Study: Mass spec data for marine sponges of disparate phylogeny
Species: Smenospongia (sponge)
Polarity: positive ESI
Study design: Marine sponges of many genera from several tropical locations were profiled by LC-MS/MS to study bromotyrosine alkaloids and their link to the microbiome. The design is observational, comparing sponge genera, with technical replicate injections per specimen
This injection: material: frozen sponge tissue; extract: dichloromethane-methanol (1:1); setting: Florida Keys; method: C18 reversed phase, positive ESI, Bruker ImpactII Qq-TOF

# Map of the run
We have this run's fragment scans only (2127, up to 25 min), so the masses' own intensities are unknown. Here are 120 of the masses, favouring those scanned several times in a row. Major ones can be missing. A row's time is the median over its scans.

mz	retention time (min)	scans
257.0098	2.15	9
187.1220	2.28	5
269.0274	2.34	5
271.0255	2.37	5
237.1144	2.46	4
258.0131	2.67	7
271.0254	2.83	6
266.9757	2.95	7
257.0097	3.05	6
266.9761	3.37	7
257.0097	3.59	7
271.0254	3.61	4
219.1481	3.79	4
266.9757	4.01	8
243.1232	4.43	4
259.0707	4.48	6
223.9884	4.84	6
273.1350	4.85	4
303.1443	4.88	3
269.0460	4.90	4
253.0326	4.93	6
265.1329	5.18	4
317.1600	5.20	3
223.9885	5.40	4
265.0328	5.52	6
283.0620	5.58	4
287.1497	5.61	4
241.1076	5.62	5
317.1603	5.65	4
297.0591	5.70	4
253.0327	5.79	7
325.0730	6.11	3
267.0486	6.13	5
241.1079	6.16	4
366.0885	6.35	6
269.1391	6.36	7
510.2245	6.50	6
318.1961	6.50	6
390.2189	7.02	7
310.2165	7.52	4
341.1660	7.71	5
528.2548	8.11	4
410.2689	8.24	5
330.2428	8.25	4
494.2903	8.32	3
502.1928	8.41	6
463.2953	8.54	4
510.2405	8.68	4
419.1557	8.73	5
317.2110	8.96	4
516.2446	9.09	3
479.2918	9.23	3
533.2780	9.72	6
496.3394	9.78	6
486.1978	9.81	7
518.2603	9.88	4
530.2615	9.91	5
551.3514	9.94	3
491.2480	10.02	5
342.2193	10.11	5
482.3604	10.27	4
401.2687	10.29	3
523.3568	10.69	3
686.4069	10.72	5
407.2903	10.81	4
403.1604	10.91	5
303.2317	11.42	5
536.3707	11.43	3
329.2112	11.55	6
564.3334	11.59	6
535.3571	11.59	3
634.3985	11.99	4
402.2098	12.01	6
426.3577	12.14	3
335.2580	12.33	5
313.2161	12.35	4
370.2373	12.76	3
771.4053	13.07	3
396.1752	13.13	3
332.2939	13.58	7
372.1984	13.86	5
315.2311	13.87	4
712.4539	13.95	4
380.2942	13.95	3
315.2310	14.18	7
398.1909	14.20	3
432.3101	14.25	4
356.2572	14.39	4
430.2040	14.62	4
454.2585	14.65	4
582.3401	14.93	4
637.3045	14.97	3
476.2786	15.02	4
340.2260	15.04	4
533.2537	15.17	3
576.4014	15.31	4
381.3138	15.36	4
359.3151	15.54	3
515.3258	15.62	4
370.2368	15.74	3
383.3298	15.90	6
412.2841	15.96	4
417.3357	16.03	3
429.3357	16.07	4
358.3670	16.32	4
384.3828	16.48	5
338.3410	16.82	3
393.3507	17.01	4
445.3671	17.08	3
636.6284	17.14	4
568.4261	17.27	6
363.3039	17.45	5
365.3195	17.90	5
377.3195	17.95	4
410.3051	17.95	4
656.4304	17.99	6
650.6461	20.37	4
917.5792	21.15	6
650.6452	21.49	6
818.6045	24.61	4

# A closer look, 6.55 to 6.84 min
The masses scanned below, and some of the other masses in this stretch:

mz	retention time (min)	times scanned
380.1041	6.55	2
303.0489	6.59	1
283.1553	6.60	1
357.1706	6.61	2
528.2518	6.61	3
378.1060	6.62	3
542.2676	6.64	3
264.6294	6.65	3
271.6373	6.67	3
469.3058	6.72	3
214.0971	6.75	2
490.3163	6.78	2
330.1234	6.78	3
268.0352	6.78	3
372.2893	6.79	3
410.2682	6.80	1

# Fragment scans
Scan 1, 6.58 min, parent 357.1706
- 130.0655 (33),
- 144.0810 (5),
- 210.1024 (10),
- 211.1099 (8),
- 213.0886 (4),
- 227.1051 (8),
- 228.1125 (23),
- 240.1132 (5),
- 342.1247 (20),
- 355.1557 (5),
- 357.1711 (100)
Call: Best ion formula, uncertain: C22H21N4O+. Confidence 0.70.
Fragment ions: 130.0655 C9H8N+; 144.0810 C10H10N+; 210.1024 C13H12N3+ (C9H9NO lost); 213.0886 C12H11N3O+•; 227.1051 C13H13N3O+•; 228.1125 C13H14N3O+ (C9H7N lost); 240.1132 C14H14N3O+ (C8H7N lost); 357.1711 C22H21N4O+ precursor

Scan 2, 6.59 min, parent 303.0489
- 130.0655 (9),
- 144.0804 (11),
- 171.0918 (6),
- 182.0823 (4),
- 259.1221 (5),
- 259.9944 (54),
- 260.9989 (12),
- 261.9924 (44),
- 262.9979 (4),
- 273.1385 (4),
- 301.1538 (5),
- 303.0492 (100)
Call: No confident formula. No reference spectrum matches.

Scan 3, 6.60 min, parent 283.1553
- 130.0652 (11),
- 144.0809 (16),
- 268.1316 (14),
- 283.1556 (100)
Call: C16H19N4O+; most likely C16H18N4O as [M+H]+. No structure assigned. Confidence 0.84.
Possible structures for C16H18N4O [M+H]+ (probability): O=C1NCC2CN(Cc3ccnc4ccccc34)CCN12: 14%; none of these: 86%
Fragment ions: 130.0652 C9H8N+ (C7H11N3O lost); 144.0809 C10H10N+ (C6H9N3O lost); 268.1316 C15H16N4O+•; 283.1556 C16H19N4O+ precursor

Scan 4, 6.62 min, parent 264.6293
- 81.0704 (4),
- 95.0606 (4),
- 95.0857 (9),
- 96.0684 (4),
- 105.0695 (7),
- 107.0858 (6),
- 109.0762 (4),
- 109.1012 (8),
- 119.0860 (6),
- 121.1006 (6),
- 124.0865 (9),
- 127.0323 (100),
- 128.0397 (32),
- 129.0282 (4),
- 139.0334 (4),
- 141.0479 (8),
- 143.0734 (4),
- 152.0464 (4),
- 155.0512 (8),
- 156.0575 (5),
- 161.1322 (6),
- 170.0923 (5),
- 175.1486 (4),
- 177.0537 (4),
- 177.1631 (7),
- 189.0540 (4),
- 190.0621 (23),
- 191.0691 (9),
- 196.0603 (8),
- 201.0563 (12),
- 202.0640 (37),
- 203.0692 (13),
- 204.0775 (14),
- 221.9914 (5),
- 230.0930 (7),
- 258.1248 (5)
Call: No confident formula. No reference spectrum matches.

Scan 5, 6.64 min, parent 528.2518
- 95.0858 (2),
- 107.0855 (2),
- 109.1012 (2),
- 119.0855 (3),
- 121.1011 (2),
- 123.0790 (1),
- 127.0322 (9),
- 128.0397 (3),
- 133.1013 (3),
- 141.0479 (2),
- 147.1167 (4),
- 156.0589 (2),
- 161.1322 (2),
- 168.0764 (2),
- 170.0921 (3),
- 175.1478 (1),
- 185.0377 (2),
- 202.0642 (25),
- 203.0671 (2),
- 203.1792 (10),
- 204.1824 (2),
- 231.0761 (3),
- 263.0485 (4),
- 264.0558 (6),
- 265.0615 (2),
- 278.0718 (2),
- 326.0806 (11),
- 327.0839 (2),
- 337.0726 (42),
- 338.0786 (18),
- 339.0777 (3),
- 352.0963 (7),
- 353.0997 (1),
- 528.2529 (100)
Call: Fragments with one fitting formula: 147.1167 C11H15+, 133.1013 C10H13+, 119.0855 C9H11+. No confident formula. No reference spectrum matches.

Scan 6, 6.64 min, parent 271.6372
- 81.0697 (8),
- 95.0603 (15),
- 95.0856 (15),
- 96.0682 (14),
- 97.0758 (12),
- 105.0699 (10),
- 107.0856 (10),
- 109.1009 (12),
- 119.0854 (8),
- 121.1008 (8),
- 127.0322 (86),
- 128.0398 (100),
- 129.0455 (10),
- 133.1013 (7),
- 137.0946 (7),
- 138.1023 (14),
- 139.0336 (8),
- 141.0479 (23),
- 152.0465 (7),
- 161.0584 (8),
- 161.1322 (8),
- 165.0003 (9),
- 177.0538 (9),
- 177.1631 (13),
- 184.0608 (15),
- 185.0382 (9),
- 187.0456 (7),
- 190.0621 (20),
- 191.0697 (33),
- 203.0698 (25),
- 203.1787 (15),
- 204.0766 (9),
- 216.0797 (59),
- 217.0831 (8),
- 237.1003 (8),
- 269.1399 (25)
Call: No confident formula. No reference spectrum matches.

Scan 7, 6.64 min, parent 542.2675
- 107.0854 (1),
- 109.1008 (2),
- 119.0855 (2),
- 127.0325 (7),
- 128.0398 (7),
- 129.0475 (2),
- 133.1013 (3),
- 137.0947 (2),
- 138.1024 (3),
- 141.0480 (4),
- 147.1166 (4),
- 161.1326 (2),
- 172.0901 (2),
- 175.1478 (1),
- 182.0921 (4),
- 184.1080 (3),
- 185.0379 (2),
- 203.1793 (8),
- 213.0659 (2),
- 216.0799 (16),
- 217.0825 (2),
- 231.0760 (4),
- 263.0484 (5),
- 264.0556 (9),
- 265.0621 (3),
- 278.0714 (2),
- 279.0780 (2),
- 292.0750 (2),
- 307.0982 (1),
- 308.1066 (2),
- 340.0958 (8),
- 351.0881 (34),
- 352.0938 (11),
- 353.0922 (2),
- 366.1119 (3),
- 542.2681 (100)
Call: Fragments with one fitting formula: 147.1166 C11H15+, 133.1013 C10H13+, 119.0855 C9H11+. No confident formula. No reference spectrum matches.

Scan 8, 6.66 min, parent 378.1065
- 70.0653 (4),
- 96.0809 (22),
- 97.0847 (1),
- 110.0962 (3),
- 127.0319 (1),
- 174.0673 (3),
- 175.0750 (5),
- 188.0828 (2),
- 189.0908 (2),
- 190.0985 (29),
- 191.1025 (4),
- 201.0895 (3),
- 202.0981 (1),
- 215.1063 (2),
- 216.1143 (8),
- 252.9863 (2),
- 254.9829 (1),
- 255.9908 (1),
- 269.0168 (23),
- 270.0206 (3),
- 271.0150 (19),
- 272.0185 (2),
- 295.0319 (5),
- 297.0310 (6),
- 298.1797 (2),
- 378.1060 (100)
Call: Fragments with one fitting formula: 110.0962 C7H12N+, 96.0809 C6H10N+, 70.0653 C4H8N+. No confident formula. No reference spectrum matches.

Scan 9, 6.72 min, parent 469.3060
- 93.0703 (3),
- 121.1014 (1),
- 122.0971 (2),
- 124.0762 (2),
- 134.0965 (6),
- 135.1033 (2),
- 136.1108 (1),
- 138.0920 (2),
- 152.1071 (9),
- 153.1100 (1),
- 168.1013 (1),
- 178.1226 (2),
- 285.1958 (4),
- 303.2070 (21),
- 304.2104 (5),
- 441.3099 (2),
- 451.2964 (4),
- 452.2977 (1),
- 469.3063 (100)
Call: Ion C28H41N2O4+; neutral C28H40N2O4, RDBE 10; structure open.
Fragment ions: 93.0703 C7H9+; 121.1014 C9H13+; 122.0971 C8H12N+; 124.0762 C7H10NO+; 134.0965 C9H12N+; 136.1108 C9H14N+; 138.0920 C8H12NO+; 152.1071 C9H14NO+; 168.1013 C9H14NO2+; 178.1226 C11H16NO+; 285.1958 C18H25N2O+ (C10H16O3 lost); 303.2070 C18H27N2O2+ (C10H14O2 lost); 441.3099 C27H41N2O3+ (CO lost); 451.2964 C28H39N2O3+ (H2O lost); 469.3063 C28H41N2O4+ precursor

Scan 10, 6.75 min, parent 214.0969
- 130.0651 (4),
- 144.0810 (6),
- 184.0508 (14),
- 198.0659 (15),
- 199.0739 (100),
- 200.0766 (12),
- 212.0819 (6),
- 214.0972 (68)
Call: C12H12N3O+; most likely C12H11N3O as [M+H]+. No structure assigned. Confidence 0.77.
Fragment ions: 144.0810 C10H10N+ (C2H2N2O lost); 184.0508 C10H6N3O+ (C2H6 lost); 198.0659 C11H8N3O+ (CH4 lost); 199.0739 C11H9N3O+•; 214.0972 C12H12N3O+ precursor

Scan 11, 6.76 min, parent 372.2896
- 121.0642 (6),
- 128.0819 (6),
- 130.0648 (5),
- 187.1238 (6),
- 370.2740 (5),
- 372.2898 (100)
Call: Best ion formula, uncertain: C24H38NO2+. This scan alone may not settle the call. Confidence 0.82.
Fragment ions: 121.0642 C8H9O+; 130.0648 C9H8N+; 372.2898 C24H38NO2+ precursor

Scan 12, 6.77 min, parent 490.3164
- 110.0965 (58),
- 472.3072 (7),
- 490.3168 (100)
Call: Composition C28H44NO6+; not identified further. This scan alone may not settle the call. Confidence 0.98.
Possible structures for C28H43NO6 [M+H]+ (probability): Borrelidin, CC1CC(C)CC(C)C(O)C(C#N)=CC=CCC(C2CCCC2C(=O)O)OC(=O)CC(O)C(C)C1: 13%; none of these: 87%
Fragment ions: 110.0965 C7H12N+; 472.3072 C28H42NO5+ (H2O lost); 490.3168 C28H44NO6+ precursor

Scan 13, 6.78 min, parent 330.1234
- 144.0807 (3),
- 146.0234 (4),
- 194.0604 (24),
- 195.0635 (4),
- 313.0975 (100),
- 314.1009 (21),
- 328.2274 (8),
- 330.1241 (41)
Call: Best ion formula, uncertain: C20H16N3O2+. Confidence 0.78.
Possible structures for C20H15N3O2 [M+H]+ (probability): N-(2-carbamoylphenyl)-3H-benzo[e]indole-2-carboxamide, NC(=O)c1ccccc1NC(=O)c1cc2c(ccc3ccccc32)[nH]1: 24%; none of these: 76%
Fragment ions: 194.0604 C13H8NO+ (C7H8N2O lost); 313.0975 C20H13N2O2+ (NH3 lost); 330.1241 C20H16N3O2+ precursor

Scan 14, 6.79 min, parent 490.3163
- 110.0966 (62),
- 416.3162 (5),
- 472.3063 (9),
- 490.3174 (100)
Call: Composition C28H44NO6+; not identified further. Confidence 1.00.
Possible structures for C28H43NO6 [M+H]+ (probability): Borrelidin, CC1CC(C)CC(C)C(O)C(C#N)=CC=CCC(C2CCCC2C(=O)O)OC(=O)CC(O)C(C)C1: 14%; none of these: 86%
Fragment ions: 110.0966 C7H12N+; 416.3162 C26H42NO3+ (C2H2O3 lost); 472.3063 C28H42NO5+ (H2O lost); 490.3174 C28H44NO6+ precursor

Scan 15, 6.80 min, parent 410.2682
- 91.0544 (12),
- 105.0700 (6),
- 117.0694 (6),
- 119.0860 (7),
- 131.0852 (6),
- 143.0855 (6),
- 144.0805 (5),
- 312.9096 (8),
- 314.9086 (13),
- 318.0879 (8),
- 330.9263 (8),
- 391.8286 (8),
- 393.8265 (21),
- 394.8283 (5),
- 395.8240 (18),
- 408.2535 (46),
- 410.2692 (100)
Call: Fragments with one fitting formula: 144.0805 C10H10N+, 143.0855 C11H11+, 131.0852 C10H11+, 119.0860 C9H11+, 117.0694 C9H9+, 105.0700 C8H9+, 91.0544 C7H7+. Possible markers: 91.0544 (benzyl or tropylium). No confident formula. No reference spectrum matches.

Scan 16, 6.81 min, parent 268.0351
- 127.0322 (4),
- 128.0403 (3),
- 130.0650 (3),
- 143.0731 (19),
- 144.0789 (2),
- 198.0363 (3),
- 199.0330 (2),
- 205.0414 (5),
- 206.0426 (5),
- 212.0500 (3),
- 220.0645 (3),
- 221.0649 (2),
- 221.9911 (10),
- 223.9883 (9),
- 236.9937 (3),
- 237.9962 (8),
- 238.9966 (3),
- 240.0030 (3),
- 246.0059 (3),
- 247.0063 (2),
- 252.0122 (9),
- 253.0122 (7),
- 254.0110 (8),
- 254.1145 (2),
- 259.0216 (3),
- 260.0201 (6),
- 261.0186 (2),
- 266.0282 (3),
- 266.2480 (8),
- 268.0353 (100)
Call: Mass differences fit C2H4 to 240.0030, CH5N to 236.9937. Fragments with one fitting formula: 130.0650 C9H8N+. Possible markers: 130.0650 (indole methylene). No confident formula. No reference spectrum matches.

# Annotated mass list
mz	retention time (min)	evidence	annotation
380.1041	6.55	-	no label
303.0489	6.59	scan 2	no label
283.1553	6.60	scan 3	probably C16H18N4O [M+H]+
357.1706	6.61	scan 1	tentatively C22H21N4O+
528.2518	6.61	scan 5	no label
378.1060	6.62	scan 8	no label
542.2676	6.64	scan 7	no label
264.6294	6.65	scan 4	no label
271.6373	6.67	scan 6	no label
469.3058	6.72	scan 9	C28H41N2O4+
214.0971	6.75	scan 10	probably C12H11N3O [M+H]+
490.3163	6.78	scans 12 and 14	probably C28H44NO6+
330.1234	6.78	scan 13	tentatively C20H16N3O2+
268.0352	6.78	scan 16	no label
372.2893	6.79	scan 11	tentatively C24H38NO2+
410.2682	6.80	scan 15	no label